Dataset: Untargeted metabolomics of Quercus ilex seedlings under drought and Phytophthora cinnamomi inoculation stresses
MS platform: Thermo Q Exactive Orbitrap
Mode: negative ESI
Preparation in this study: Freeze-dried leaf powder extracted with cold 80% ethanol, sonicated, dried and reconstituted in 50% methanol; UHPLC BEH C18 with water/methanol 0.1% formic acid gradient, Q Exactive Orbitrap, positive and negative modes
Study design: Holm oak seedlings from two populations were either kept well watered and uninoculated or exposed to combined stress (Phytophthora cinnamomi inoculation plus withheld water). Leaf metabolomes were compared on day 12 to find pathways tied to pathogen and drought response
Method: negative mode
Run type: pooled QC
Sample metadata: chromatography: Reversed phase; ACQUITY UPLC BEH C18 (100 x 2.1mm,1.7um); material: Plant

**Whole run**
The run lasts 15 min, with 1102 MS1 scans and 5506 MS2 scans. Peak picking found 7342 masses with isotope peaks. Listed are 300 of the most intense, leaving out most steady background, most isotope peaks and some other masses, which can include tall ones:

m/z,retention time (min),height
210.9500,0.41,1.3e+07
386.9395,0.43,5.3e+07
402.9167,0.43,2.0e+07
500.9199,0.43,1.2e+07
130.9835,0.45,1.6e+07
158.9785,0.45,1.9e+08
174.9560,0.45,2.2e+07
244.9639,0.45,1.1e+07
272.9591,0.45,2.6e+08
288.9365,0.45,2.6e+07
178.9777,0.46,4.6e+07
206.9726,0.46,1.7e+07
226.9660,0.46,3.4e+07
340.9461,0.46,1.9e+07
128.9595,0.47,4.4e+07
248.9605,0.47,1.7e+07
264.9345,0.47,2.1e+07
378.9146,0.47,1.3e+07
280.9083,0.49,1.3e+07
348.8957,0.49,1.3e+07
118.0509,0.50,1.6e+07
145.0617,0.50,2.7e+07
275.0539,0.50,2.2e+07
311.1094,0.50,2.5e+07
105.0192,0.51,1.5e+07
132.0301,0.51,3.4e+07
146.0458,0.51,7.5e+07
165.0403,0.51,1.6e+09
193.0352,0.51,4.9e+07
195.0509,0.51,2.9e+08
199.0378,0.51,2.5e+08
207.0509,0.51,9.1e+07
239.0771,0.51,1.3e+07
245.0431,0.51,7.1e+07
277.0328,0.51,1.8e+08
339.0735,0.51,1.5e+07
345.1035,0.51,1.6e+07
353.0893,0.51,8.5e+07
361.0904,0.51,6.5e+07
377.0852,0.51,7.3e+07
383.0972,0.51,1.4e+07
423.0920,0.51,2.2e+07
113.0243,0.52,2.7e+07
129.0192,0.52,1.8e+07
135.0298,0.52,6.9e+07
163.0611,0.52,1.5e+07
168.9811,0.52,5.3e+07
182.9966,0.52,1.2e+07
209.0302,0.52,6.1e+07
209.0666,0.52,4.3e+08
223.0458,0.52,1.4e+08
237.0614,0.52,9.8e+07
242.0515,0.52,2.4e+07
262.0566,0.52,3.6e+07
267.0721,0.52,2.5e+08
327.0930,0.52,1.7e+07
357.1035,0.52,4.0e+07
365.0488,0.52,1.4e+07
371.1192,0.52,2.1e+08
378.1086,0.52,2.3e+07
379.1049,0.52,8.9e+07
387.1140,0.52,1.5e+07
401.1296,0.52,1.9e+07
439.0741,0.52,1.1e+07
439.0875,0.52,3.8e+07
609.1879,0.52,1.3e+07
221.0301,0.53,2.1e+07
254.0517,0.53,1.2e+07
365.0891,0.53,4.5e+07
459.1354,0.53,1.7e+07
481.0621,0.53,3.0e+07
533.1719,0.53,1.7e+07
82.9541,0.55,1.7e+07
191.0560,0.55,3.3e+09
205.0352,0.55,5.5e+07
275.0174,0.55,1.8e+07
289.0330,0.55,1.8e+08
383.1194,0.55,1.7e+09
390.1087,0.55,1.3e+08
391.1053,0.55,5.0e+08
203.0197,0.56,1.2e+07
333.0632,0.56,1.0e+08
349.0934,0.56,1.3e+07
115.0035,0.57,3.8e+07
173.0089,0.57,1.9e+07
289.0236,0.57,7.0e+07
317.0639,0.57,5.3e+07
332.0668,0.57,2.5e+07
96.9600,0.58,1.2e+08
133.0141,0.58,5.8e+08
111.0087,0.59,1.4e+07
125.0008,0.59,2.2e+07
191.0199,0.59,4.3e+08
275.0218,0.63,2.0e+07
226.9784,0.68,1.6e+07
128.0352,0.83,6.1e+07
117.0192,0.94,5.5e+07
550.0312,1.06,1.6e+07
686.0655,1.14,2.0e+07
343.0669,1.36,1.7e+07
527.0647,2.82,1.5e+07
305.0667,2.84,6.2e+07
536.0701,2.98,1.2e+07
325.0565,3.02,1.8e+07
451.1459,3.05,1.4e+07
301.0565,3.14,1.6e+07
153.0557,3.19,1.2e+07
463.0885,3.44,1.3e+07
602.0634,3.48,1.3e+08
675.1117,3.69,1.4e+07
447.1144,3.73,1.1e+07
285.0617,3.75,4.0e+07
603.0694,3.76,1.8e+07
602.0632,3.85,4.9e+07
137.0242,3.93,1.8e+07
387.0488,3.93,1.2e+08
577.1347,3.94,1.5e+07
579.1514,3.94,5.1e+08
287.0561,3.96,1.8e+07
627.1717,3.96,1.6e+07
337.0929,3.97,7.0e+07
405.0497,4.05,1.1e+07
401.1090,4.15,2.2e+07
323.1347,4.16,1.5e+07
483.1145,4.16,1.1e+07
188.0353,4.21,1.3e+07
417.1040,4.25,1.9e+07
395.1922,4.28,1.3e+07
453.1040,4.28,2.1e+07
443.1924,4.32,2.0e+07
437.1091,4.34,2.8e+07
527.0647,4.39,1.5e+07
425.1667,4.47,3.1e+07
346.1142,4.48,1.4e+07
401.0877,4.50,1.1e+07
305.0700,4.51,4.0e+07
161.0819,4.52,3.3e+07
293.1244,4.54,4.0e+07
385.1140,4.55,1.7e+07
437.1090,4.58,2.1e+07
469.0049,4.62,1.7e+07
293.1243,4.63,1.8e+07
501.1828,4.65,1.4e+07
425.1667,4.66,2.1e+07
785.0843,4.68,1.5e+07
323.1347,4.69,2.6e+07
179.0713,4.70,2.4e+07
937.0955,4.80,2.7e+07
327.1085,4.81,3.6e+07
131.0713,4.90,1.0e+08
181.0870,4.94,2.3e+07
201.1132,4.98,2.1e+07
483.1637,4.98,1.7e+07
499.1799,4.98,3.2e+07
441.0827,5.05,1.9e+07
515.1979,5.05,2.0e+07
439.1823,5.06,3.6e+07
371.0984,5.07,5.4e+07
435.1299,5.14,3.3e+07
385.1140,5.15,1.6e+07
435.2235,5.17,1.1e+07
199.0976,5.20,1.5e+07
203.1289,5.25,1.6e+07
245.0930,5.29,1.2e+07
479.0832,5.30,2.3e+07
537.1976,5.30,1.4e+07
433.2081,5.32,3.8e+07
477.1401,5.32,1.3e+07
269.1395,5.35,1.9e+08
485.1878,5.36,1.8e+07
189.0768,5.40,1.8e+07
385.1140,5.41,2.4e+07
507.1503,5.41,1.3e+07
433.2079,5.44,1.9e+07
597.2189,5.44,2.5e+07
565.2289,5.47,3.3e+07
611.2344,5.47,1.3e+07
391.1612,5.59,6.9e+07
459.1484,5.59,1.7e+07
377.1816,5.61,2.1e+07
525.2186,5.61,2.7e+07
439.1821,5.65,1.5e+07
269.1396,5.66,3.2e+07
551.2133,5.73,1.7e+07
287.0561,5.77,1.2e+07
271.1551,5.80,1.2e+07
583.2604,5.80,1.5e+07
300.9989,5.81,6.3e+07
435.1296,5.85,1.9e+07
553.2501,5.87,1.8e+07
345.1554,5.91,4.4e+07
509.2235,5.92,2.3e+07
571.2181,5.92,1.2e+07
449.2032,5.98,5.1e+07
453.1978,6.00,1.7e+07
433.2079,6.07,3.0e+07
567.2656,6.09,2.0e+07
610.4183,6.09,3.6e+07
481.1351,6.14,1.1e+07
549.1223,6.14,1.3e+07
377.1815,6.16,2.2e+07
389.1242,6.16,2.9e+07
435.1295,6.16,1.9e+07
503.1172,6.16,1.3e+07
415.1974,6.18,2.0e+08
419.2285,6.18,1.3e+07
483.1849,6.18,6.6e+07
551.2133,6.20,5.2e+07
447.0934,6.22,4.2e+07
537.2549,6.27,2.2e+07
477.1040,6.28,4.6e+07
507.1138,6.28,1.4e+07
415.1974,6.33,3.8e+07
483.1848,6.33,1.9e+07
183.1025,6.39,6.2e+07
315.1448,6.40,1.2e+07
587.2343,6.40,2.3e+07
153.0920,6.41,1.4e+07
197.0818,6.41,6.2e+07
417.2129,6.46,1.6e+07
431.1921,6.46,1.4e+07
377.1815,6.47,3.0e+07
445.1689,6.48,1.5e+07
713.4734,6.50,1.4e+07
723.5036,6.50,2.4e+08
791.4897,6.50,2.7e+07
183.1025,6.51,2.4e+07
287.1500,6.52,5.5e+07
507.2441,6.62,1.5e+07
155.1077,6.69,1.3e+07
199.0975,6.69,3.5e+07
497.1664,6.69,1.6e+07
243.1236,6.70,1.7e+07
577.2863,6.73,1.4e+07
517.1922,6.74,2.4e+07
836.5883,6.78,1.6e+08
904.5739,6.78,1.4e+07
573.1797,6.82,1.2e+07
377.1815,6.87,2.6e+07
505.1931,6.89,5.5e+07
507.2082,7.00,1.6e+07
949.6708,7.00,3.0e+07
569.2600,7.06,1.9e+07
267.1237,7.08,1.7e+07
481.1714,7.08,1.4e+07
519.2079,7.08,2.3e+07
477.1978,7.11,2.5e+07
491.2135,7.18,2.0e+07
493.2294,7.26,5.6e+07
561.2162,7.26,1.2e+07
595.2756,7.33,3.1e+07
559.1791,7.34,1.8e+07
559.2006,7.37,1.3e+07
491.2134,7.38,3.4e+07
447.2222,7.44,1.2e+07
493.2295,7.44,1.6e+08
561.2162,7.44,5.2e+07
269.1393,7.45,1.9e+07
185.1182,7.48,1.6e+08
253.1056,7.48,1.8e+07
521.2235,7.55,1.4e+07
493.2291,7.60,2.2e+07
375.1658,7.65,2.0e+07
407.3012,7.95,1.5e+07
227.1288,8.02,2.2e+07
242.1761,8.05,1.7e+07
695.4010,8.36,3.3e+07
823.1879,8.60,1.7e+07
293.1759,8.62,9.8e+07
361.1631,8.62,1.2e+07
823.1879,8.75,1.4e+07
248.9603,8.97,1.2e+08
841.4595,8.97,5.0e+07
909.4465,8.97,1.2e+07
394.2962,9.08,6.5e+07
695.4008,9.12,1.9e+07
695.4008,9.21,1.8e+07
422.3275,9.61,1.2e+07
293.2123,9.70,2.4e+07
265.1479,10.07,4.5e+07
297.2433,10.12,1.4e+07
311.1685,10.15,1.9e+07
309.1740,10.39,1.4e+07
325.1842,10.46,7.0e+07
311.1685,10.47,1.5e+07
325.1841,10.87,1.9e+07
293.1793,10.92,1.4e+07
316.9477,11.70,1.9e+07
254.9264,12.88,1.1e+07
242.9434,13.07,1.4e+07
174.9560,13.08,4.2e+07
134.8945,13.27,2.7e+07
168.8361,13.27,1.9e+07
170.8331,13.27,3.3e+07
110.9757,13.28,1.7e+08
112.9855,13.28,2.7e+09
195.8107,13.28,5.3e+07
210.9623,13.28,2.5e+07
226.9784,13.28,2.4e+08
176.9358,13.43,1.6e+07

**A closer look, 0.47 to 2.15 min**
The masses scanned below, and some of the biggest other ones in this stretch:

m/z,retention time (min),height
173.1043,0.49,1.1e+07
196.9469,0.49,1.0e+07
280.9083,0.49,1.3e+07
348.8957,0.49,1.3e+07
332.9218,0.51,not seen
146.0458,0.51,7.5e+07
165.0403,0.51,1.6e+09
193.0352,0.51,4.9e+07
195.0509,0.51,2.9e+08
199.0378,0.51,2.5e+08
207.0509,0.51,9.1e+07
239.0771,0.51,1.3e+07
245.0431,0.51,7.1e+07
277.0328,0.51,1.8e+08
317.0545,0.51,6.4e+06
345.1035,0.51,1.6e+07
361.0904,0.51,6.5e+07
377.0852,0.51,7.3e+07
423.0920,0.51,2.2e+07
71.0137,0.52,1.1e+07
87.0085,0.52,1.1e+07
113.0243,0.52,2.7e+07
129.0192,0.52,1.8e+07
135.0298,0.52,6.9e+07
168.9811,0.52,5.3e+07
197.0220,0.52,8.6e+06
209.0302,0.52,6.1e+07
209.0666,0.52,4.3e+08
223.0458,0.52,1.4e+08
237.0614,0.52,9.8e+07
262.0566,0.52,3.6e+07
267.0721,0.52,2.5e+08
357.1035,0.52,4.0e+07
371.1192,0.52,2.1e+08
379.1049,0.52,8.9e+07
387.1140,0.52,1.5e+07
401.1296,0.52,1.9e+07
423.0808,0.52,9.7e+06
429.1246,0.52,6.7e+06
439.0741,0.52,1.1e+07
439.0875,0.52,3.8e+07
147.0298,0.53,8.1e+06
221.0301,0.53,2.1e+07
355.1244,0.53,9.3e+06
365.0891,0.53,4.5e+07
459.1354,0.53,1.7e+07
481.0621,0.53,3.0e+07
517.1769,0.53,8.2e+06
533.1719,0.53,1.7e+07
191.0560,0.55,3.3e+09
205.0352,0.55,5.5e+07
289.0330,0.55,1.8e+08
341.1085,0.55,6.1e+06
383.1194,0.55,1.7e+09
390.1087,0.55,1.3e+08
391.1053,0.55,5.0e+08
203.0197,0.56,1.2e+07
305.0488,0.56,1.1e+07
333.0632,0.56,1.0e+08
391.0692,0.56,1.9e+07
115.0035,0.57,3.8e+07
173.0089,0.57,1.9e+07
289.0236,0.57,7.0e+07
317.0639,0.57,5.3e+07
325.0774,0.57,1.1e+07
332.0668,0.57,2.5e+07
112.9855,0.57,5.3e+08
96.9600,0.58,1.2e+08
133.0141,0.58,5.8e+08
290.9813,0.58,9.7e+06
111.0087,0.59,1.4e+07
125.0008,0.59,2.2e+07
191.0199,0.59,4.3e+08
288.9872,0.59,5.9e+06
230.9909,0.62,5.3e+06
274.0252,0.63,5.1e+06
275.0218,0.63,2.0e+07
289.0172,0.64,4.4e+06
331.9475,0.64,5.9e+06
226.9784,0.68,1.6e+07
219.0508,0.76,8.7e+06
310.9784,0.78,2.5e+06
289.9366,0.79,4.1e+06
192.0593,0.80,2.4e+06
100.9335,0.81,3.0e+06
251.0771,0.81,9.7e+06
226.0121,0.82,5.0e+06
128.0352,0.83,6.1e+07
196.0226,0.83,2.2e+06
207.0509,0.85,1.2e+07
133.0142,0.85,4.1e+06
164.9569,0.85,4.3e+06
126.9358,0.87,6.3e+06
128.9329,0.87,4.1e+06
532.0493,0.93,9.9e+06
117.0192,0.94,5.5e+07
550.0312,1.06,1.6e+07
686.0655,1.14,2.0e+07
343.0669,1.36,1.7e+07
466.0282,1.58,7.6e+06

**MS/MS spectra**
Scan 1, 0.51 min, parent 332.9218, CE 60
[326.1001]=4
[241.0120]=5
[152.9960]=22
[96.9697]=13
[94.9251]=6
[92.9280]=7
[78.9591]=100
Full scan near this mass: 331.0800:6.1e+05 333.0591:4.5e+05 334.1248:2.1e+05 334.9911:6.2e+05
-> Reads as inorganic or metal-containing ion.

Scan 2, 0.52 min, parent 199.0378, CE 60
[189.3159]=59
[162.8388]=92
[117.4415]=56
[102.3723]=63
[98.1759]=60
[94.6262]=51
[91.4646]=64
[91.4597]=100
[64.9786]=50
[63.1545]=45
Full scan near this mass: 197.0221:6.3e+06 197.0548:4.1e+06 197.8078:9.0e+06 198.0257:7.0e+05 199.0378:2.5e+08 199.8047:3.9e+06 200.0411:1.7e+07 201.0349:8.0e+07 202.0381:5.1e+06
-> Ion formula probably C6H12ClO5-. Much of the strong signal is not assigned to this ion.

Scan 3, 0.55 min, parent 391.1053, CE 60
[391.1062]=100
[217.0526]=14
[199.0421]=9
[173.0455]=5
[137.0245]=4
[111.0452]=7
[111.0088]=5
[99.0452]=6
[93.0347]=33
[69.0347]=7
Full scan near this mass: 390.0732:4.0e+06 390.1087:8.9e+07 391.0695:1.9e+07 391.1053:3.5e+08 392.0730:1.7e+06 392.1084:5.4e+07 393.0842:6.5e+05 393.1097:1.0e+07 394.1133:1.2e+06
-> Small ions: 173.0455 C7H9O5-, 111.0452 C6H7O2-, 111.0088 C5H3O3-, 99.0452 C5H7O2-, 93.0347 C6H5O-, 69.0347 C4H5O-. Formula: undetermined. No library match.

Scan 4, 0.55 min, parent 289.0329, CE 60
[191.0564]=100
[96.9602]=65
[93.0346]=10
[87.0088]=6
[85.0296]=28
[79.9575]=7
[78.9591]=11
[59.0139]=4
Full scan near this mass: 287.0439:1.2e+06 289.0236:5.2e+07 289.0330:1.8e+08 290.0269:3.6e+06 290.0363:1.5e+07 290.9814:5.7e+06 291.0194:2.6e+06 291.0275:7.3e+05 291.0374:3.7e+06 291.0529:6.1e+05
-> C7H14O10P-; most likely C7H15O10P as [M-H]-. No structure assigned.
Peak formulas, by exact mass: 191.0564 = C7H11O6- (loss of H3PO4); 93.0346 = C6H5O-; 87.0088 = C3H3O3-; 85.0296 = C4H5O2-; 78.9591 = O3P-; 59.0139 = C2H3O2-
Candidates for C7H15O10P [M-H]-, with the chance of each: O=C(O)C(O)CC(O)C(O)C(O)COP(=O)(O)O (in silico) (7%); CC(O)(C(=O)O)C(O)C(O)C(O)COP(=O)(O)O (in silico) (5%); not listed (88%)

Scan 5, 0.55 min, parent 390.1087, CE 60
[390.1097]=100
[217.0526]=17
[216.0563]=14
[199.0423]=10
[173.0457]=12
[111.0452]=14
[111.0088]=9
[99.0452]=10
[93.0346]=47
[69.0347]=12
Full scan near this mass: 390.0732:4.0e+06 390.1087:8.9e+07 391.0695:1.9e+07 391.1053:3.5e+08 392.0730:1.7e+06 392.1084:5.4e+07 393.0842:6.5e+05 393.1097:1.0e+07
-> Small ions: 173.0457 C7H9O5-, 111.0452 C6H7O2-, 111.0088 C5H3O3-, 99.0452 C5H7O2-, 93.0346 C6H5O-, 69.0347 C4H5O-. Formula: undetermined. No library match.

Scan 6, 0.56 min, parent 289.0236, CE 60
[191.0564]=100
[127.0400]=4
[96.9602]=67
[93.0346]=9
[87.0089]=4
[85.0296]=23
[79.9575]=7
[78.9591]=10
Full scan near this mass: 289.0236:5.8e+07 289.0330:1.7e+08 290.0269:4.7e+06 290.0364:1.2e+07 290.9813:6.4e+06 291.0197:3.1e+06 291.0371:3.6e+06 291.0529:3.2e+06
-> Candidate ion formulas, none certain: C7H13O10S-, score 0.69. If right, neutral C7H14O10S, [M-H]-. If C7H13O10S-: fragments: 191.0564 C7H11O6-, 127.0400 C6H7O3-, 96.9602 HO4S-, 93.0346 C6H5O-, 87.0089 C3H3O3-, 85.0296 C4H5O2-. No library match. The spectrum may be mixed.

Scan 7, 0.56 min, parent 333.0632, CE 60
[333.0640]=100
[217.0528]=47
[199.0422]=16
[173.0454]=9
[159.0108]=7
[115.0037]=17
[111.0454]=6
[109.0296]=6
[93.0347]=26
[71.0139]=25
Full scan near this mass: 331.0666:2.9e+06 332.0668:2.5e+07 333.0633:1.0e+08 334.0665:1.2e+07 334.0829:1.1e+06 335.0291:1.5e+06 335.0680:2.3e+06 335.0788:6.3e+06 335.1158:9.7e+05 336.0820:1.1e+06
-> Small ions: 115.0037 C4H3O4-, 111.0454 C6H7O2-, 109.0296 C6H5O2-, 93.0347 C6H5O-, 71.0139 C3H3O2-. Formula: undetermined. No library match.

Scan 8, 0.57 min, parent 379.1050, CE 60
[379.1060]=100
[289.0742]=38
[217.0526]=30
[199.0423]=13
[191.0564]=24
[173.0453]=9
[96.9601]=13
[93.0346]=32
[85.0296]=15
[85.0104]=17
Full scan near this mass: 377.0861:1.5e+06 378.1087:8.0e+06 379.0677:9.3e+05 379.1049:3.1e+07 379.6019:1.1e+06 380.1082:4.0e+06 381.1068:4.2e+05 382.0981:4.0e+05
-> Mass differences fit C6H10O5 to 217.0526, C6H12O6 to 199.0423. Small ions: 93.0346 C6H5O-, 85.0296 C4H5O2-. Formula: undetermined. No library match.

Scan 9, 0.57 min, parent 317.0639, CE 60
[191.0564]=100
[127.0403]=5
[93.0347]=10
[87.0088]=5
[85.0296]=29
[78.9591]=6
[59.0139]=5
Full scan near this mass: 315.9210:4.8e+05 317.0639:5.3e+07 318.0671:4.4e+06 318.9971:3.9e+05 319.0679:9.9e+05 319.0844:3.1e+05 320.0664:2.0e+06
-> Candidate ion formulas, none certain: C9H18O10P-, score 0.84. If right, neutral C9H19O10P, [M-H]-. If C9H18O10P-: assigned product ions: 191.0564 C7H11O6-, 127.0403 C6H7O3-, 93.0347 C6H5O-, 87.0088 C3H3O3-, 85.0296 C4H5O2-, 78.9591 O3P-, 59.0139 C2H3O2-. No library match.

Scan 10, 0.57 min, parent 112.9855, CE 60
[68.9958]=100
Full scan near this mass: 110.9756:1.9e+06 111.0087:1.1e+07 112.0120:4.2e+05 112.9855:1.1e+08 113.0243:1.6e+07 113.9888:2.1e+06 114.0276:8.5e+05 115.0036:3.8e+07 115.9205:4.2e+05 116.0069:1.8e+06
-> Likely Trifluoroacetic acid, O=C(O)C(F)(F)F (C2HF3O2, [M-H]-). A better scan would help confirm this.
Peak formulas, by exact mass: 68.9958 = CF3- (loss of CO2)
Candidates for C2HF3O2 [M-H]-, with the chance of each: Trifluoroacetic acid, O=C(O)C(F)(F)F (77%); not listed (23%)

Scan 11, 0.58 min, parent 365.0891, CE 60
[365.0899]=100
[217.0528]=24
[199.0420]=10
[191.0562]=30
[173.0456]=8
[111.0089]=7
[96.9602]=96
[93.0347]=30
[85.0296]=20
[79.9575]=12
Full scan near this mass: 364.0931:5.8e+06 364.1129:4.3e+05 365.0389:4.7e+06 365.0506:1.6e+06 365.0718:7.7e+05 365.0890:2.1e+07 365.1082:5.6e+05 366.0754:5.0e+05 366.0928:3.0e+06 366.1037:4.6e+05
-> Small ions: 173.0456 C7H9O5-, 111.0089 C5H3O3-, 93.0347 C6H5O-, 85.0296 C4H5O2-. Formula: undetermined. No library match.

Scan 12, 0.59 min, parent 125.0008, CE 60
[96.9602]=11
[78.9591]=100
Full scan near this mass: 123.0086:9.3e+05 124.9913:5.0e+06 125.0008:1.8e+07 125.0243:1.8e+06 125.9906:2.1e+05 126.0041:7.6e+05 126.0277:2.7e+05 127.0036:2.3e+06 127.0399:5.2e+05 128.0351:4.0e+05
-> C2H6O4P-; most likely C2H7O4P as [M-H]-. No structure assigned.
Peak formulas, by exact mass: 78.9591 = O3P- (loss of C2H6O)
Candidates for C2H7O4P [M-H]-, with the chance of each: Ethyl dihydrogen phosphate, CCOP(=O)(O)O (16%); O=P(O)(O)CCO (11%); Dimethyl phosphate, COP(=O)(O)OC (7%); CC(O)=P(O)(O)O (5%); not listed (61%)

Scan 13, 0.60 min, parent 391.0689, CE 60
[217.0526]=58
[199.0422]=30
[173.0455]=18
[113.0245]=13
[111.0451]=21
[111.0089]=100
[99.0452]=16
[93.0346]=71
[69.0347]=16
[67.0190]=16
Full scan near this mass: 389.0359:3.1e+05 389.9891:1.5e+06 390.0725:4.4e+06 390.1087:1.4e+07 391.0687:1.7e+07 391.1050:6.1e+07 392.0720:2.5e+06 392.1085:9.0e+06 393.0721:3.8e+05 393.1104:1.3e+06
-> Small ions: 173.0455 C7H9O5-, 113.0245 C5H5O3-, 111.0451 C6H7O2-, 111.0089 C5H3O3-, 99.0452 C5H7O2-, 93.0346 C6H5O-, 69.0347 C4H5O-, 67.0190 C4H3O-. Formula: undetermined. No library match. The spectrum may be mixed.

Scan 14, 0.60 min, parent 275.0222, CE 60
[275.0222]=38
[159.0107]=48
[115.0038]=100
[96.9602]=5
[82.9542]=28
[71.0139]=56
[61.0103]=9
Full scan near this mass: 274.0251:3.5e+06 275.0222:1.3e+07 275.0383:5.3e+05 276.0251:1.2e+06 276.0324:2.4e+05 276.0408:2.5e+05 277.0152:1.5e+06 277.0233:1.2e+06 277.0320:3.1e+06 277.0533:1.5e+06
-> Small ions: 115.0038 C4H3O4-, 71.0139 C3H3O2-. Formula: undetermined. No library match.

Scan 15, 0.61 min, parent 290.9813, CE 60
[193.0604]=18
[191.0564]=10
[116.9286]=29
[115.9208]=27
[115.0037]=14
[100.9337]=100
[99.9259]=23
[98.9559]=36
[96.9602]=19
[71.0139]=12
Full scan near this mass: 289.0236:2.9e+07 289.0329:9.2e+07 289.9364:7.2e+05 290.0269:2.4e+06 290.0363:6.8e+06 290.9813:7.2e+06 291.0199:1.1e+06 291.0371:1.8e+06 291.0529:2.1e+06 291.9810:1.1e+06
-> Reads as inorganic or metal-containing ion.

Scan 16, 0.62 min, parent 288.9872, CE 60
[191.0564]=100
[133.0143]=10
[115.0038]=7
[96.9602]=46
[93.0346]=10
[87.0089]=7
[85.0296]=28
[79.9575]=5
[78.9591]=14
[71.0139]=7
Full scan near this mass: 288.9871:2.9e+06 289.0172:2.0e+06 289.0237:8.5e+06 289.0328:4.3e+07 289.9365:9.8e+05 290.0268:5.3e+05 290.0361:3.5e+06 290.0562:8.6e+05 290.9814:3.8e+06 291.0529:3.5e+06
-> Small ions: 115.0038 C4H3O4-, 87.0089 C3H3O3-, 85.0296 C4H5O2-, 71.0139 C3H3O2-. Formula: undetermined. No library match. The spectrum may be mixed.

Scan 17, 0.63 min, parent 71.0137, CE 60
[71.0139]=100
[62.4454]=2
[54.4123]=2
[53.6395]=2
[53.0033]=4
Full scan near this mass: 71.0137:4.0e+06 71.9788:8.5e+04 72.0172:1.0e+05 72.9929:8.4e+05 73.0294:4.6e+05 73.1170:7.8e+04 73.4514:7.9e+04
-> Ion formula probably C3H3O2-. Possibly formed in the source.

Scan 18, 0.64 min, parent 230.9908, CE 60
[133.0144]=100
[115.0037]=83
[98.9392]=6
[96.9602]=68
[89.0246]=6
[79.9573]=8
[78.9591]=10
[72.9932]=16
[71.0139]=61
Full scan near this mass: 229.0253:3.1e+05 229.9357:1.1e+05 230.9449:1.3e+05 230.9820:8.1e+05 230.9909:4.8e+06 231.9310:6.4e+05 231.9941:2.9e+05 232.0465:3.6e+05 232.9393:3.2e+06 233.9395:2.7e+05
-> C4H8O9P-; most likely C4H9O9P as [M-H]-. No structure assigned.
Peak formulas, by exact mass: 133.0144 = C4H5O5- (loss of H3PO4); 115.0037 = C4H3O4-; 89.0246 = C3H5O3- (loss of CH3O6P); 78.9591 = O3P- (loss of C4H8O6); 72.9932 = C2HO3- (loss of C2H7O6P); 71.0139 = C3H3O2- (loss of CH5O7P)

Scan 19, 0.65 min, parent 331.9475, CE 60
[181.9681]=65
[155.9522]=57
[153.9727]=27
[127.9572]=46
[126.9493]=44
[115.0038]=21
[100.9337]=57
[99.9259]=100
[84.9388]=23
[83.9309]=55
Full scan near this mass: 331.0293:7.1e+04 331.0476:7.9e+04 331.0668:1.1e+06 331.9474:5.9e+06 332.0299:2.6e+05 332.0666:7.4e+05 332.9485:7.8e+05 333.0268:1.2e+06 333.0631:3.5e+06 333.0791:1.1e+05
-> Reads as inorganic or metal-containing ion.

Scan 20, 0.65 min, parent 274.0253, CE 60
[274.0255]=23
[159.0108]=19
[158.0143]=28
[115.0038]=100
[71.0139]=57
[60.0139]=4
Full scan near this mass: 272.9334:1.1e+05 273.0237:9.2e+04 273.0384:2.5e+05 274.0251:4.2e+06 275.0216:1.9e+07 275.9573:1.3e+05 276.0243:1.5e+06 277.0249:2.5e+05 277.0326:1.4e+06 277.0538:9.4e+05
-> Small ions: 115.0038 C4H3O4-, 71.0139 C3H3O2-. Candidate ion formulas, none certain: C6H14NO7P2-, score 0.24. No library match.

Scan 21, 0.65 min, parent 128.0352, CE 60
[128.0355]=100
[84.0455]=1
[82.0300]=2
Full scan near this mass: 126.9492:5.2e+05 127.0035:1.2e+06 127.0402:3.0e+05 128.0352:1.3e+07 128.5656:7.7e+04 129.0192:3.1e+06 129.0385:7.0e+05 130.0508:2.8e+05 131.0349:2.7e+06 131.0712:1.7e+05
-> The ion is C5H6NO3-.
Peak formulas, by exact mass: 128.0355 = C5H6NO3- precursor; 84.0455 = C4H6NO- (loss of CO2); 82.0300 = C4H4NO- (loss of CH2O2)

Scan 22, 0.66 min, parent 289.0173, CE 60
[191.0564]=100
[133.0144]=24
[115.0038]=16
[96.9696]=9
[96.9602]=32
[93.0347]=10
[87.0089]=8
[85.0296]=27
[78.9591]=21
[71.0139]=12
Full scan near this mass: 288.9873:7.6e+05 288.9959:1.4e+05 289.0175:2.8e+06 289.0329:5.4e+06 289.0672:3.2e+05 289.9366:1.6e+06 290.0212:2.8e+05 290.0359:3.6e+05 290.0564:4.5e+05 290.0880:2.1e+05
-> Small ions: 115.0038 C4H3O4-, 93.0347 C6H5O-, 87.0089 C3H3O3-, 85.0296 C4H5O2-, 71.0139 C3H3O2-. Formula: undetermined. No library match. The spectrum may be mixed.

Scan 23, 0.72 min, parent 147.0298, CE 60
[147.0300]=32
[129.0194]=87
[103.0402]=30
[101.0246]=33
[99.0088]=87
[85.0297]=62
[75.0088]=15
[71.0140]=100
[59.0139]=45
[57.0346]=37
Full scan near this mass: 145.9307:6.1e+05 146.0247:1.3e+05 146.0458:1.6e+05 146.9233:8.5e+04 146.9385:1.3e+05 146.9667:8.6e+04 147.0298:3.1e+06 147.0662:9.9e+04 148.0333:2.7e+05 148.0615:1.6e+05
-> The ion is C5H7O5-. A better scan would help confirm this.
Peak formulas, by exact mass: 147.0300 = C5H7O5- precursor; 129.0194 = C5H5O4- (loss of H2O); 103.0402 = C4H7O3- (loss of CO2); 101.0246 = C4H5O3- (loss of CH2O2); 99.0088 = C4H3O3- (loss of CH4O2); 85.0297 = C4H5O2- (loss of CH2O3); 75.0088 = C2H3O3- (loss of C3H4O2); 71.0140 = C3H3O2- (loss of C2H4O3); 59.0139 = C2H3O2- (loss of C3H4O3); 57.0346 = C3H5O- (loss of C2H2O4)

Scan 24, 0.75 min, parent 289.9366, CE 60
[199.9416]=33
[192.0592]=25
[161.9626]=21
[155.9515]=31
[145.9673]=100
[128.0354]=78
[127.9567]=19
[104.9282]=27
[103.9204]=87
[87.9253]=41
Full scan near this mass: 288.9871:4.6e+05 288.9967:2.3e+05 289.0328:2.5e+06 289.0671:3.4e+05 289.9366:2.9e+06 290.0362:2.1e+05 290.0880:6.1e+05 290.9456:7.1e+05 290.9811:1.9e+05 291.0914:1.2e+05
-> Reads as inorganic or metal-containing ion.

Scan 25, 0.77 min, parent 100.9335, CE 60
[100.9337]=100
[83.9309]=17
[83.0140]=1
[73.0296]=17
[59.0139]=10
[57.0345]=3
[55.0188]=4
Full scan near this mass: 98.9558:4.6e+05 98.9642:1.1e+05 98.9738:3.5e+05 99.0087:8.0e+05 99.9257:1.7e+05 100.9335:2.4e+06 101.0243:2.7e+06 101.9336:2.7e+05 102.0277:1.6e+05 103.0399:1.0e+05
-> Formula: undetermined. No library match. The spectrum may be mixed.

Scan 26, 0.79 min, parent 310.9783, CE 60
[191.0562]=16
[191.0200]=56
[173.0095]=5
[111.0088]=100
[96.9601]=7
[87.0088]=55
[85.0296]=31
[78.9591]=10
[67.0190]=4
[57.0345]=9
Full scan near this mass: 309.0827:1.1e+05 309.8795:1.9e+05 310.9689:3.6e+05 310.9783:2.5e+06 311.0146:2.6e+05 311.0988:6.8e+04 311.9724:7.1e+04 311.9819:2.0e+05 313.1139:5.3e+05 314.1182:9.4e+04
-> Small ions: 87.0088 C3H3O3-, 85.0296 C4H5O2-, 57.0345 C3H5O-. Formula: undetermined. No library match.

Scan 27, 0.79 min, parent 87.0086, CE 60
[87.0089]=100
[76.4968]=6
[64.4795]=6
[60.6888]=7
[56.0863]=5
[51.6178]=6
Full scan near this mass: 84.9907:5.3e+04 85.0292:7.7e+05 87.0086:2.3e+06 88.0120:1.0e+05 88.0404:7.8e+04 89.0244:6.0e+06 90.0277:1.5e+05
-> Ion formula probably C3H3O3-. A better scan would help confirm this.

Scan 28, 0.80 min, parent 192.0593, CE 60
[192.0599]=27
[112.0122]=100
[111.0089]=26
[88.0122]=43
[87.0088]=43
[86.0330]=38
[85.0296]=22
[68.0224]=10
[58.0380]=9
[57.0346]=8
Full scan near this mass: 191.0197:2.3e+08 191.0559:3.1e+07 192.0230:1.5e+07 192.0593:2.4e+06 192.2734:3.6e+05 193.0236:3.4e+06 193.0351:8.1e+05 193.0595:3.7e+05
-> The ion is C7H11O6-. What was isolated is the M+1 isotope of that ion. The spectrum may be mixed.

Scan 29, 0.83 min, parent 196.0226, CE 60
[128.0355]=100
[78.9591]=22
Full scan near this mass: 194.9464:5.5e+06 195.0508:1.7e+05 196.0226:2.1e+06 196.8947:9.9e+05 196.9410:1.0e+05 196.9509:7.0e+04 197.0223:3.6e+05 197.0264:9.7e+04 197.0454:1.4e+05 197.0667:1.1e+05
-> C6H7NNaO5-; most likely C5H7NO3 as [M-H+HCOONa]-. No structure assigned. This ion alone may not settle the call.
Peak formulas, by exact mass: 128.0355 = C5H6NO3- (loss of CHNaO2)

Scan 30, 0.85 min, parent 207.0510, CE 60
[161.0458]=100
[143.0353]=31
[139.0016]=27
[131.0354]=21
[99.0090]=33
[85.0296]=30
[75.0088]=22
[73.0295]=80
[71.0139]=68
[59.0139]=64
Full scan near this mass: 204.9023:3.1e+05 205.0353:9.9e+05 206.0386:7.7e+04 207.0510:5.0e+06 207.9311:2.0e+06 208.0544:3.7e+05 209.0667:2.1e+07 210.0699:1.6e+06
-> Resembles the [M+HCOO]- spectrum of Ribono-1,4-lactone (O=C1OC(CO)C(O)C1O, m/z 193.0354); the precursor differs by +CH2. Formula C6H10O5, [M+HCOO]-. Treat the relationship as a lead only.
Peak formulas, by exact mass: 161.0458 = C6H9O5- (loss of CH2O2); 143.0353 = C6H7O4- (loss of CH2O2 + H2O); 99.0090 = C4H3O3- (loss of C3H8O4); 85.0296 = C4H5O2- (loss of C3H6O5); 75.0088 = C2H3O3- (loss of C5H8O4); 73.0295 = C3H5O2- (loss of C4H6O5); 71.0139 = C3H3O2- (loss of C4H8O5); 59.0139 = C2H3O2- (loss of C5H8O5)

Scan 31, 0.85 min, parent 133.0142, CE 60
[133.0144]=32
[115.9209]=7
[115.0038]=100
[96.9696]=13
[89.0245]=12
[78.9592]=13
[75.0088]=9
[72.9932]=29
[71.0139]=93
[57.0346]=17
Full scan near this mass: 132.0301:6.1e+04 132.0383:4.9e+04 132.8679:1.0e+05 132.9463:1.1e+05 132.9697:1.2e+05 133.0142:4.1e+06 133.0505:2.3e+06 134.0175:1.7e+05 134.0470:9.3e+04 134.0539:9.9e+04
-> The ion is C4H5O5-.
Peak formulas, by exact mass: 133.0144 = C4H5O5- precursor; 115.0038 = C4H3O4- (loss of H2O); 89.0245 = C3H5O3- (loss of CO2); 75.0088 = C2H3O3- (loss of C2H2O2); 72.9932 = C2HO3- (loss of C2H4O2); 71.0139 = C3H3O2- (loss of CH2O3)

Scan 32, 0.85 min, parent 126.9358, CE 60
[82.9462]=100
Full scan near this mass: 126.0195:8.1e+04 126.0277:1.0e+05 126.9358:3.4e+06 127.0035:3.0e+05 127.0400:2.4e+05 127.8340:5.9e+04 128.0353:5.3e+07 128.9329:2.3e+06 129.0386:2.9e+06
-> [M-H]- of C2H2Cl2O2; best candidate, uncertain: Dichloroacetic acid, O=C(O)C(Cl)Cl. Likely class: Carboxylic acids and derivatives.
Peak formulas, by exact mass: 82.9462 = CHCl2- (loss of CO2)
Candidates for C2H2Cl2O2 [M-H]-, with the chance of each: Dichloroacetic acid, O=C(O)C(Cl)Cl (60%); 2,2-dichloroethene-1,1-diol, OC(O)=C(Cl)Cl (8%); not listed (32%)

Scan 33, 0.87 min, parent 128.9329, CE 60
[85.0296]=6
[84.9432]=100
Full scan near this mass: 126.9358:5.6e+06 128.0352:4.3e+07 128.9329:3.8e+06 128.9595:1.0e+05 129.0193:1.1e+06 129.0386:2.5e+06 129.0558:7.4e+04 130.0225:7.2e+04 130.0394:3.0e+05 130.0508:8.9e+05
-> Ion formula probably C2HCl2O2-. What was isolated is the M+2 isotope of that ion. The spectrum may be mixed.

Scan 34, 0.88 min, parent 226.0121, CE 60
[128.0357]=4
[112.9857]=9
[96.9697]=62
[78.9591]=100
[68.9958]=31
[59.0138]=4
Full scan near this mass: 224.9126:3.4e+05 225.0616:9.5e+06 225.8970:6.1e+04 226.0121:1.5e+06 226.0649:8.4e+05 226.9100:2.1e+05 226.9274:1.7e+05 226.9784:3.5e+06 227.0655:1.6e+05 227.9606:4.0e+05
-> C5H9NO7P-; most likely C5H10NO7P as [M-H]-. No structure assigned.
Peak formulas, by exact mass: 128.0357 = C5H6NO3- (loss of H3PO4); 96.9697 = H2O4P- (loss of C5H7NO3); 78.9591 = O3P- (loss of C5H9NO4); 59.0138 = C2H3O2- (loss of C3H6NO5P)
Candidates for C5H10NO7P [M-H]-, with the chance of each: gamma-Glutamyl phosphate, NC(CCC(=O)OP(=O)(O)O)C(=O)O (29%); not listed (71%)

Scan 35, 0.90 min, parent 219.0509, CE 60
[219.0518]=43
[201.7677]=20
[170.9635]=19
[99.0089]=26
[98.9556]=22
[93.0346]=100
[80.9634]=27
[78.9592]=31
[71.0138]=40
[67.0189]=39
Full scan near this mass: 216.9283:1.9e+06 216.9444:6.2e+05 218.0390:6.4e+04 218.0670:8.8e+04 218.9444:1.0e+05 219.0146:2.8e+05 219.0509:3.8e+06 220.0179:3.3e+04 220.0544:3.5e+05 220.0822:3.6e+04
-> The ion is C8H11O7-.
Peak formulas, by exact mass: 219.0518 = C8H11O7- precursor; 99.0089 = C4H3O3- (loss of C4H8O4); 93.0346 = C6H5O- (loss of C2H6O6); 71.0138 = C3H3O2- (loss of C5H8O5); 67.0189 = C4H3O- (loss of C4H8O6)

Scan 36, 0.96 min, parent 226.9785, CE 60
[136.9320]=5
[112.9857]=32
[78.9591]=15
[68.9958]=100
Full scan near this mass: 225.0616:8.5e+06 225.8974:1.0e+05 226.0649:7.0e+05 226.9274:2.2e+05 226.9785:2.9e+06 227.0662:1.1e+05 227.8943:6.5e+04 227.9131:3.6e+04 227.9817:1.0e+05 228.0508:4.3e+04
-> The ion is C4HF6O4-. Likely class: Carboxylic acids and derivatives.
Peak formulas, by exact mass: 112.9857 = C2F3O2- (loss of C2HF3O2); 68.9958 = CF3- (loss of C3HF3O4)

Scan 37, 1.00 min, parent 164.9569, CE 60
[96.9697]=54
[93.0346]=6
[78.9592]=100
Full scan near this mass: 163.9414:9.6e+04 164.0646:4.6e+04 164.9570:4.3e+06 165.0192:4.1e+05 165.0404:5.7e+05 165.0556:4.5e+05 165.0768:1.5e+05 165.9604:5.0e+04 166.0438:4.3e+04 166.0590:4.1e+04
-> Tentatively dihydroxymethyl dihydrogen phosphate, O=P(O)(O)OC(O)O or a related isomer (CH5O6P, [M+Na-2H]-). This ion alone may not settle the call.
Peak formulas, by exact mass: 96.9697 = H2O4P- (loss of CHNaO2); 78.9592 = O3P- (loss of CH3NaO3)

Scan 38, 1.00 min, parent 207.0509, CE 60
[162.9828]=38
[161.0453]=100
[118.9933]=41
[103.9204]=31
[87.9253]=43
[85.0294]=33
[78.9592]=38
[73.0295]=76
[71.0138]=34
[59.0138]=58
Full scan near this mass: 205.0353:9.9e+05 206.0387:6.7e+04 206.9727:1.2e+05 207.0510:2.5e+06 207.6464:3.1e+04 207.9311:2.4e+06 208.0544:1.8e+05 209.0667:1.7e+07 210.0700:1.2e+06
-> The ion is C7H11O7-. Much of the strong signal is not assigned to this ion.

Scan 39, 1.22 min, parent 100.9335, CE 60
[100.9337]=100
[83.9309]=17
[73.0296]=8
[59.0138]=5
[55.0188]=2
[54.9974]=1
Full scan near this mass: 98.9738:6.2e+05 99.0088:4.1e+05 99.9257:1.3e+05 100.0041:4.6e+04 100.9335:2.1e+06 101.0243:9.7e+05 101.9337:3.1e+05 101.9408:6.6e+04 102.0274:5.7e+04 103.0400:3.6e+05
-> Formula: undetermined. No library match.

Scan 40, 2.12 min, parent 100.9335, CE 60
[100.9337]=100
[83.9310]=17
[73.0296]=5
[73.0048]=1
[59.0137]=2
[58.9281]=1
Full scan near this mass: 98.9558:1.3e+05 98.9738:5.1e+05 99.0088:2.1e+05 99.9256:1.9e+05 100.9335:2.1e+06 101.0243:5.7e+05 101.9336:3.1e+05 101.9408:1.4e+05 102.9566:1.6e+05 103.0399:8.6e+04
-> Formula: undetermined. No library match.

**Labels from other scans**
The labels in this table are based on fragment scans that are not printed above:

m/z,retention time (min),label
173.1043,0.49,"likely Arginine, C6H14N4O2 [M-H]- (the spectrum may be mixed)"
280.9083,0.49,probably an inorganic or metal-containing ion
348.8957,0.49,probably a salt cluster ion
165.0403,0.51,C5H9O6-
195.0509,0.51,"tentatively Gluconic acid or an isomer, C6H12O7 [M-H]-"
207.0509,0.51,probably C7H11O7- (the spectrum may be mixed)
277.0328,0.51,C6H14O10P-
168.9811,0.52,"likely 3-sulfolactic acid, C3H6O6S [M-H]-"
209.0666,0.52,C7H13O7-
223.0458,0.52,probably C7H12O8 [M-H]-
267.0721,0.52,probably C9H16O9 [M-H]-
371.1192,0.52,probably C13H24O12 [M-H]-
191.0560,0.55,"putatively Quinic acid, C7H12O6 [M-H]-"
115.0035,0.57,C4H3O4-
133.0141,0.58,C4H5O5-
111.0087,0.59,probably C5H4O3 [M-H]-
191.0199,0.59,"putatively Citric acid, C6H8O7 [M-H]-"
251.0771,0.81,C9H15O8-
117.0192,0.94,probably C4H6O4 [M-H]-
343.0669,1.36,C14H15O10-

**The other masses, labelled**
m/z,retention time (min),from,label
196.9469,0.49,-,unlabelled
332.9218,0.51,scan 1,"probably an inorganic or metal-containing ion (not in the survey scan, so doubtful)"
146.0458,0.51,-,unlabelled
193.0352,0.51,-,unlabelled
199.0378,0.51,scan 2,tentatively C6H12ClO5- (the spectrum may be mixed)
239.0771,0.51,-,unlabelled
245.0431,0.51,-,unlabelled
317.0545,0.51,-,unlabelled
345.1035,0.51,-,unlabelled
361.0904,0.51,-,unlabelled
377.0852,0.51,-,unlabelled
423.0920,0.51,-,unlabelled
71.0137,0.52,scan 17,tentatively C3H3O2-
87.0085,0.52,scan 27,tentatively C3H3O3-
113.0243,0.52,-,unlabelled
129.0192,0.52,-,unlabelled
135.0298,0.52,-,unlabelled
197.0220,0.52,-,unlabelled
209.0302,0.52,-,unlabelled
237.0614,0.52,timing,probably [M+HCOO]- of the molecule that gives 191.0560 (putatively Quinic acid)
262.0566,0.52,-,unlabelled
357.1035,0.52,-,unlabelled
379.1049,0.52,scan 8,unlabelled
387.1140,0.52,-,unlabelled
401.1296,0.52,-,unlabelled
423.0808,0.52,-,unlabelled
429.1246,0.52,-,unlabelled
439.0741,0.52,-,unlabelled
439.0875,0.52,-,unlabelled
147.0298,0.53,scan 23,probably C5H7O5-
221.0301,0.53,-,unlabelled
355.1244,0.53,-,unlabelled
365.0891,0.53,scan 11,unlabelled
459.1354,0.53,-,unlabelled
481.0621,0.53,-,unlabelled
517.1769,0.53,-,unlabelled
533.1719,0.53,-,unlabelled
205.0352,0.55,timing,probably [M-H-H2O]- of the molecule that gives 223.0458 (C7H12O8)
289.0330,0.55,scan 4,probably C7H15O10P [M-H]-
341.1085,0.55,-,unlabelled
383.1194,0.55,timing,probably [2M-H]- of the molecule that gives 191.0560 (putatively Quinic acid)
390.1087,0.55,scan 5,unlabelled
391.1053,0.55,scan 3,unlabelled
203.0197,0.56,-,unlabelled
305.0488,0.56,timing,probably [M+CF3COO]- of the molecule that gives 191.0560 (putatively Quinic acid)
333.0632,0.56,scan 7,unlabelled
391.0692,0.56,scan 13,unlabelled
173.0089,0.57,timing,probably [M-H-H2O]- of the molecule that gives 191.0199 (putatively Citric acid)
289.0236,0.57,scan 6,unlabelled
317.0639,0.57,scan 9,unlabelled
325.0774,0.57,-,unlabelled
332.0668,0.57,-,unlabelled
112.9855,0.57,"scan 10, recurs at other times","likely Trifluoroacetic acid, C2HF3O2 [M-H]-, usually a lab contaminant (perhaps background, or a peak's tail)"
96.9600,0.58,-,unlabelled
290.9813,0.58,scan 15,probably an inorganic or metal-containing ion
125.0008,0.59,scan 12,probably C2H7O4P [M-H]-
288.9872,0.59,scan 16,unlabelled
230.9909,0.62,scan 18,probably C4H9O9P [M-H]-
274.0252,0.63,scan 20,unlabelled
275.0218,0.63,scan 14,unlabelled
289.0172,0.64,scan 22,unlabelled
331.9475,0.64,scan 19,probably an inorganic or metal-containing ion
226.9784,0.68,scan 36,C4HF6O4-
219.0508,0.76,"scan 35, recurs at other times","C8H11O7- (perhaps background, or a peak's tail)"
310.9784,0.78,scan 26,unlabelled
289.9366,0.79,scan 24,probably an inorganic or metal-containing ion
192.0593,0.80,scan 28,perhaps an isotope peak of C7H11O6-
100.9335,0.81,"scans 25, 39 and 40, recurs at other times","unlabelled (perhaps background, or a peak's tail)"
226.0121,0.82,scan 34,probably C5H10NO7P [M-H]-
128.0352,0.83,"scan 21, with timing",probably [M-H]- of the molecule that gives 196.0226 (C5H7NO3)
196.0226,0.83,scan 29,probably C5H7NO3 [M-H+HCOONa]-
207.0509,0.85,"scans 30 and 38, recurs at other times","probably C6H10O5 [M+HCOO]- (perhaps background, or a peak's tail)"
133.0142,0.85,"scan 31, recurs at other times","C4H5O5- (perhaps background, or a peak's tail)"
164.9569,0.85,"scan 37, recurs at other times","tentatively dihydroxymethyl dihydrogen phosphate or an isomer, CH5O6P [M+Na-2H]- (perhaps background, or a peak's tail)"
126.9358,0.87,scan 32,"tentatively Dichloroacetic acid, C2H2Cl2O2 [M-H]-"
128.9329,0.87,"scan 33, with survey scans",probably an isotope peak of 126.9358
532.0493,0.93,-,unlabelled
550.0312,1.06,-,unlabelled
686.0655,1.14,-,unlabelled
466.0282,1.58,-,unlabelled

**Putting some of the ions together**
- At 0.52 min, 2 masses probably come from one molecule, C7H12O8: 223.0458 [M-H]- and 205.0352 [M-H-H2O]-.
- At 0.55 min, 4 masses probably come from one molecule, putatively Quinic acid (C7H12O6): 191.0560 [M-H]-, 237.0614 [M+HCOO]-, 305.0488 [M+CF3COO]- and 383.1194 [2M-H]-.
- At 0.59 min, 2 masses probably come from one molecule, putatively Citric acid (C6H8O7): 191.0199 [M-H]- and 173.0089 [M-H-H2O]-.
- At 0.83 min, 2 masses probably come from one molecule, C5H7NO3: 196.0226 [M-H+HCOONa]- and 128.0352 [M-H]-.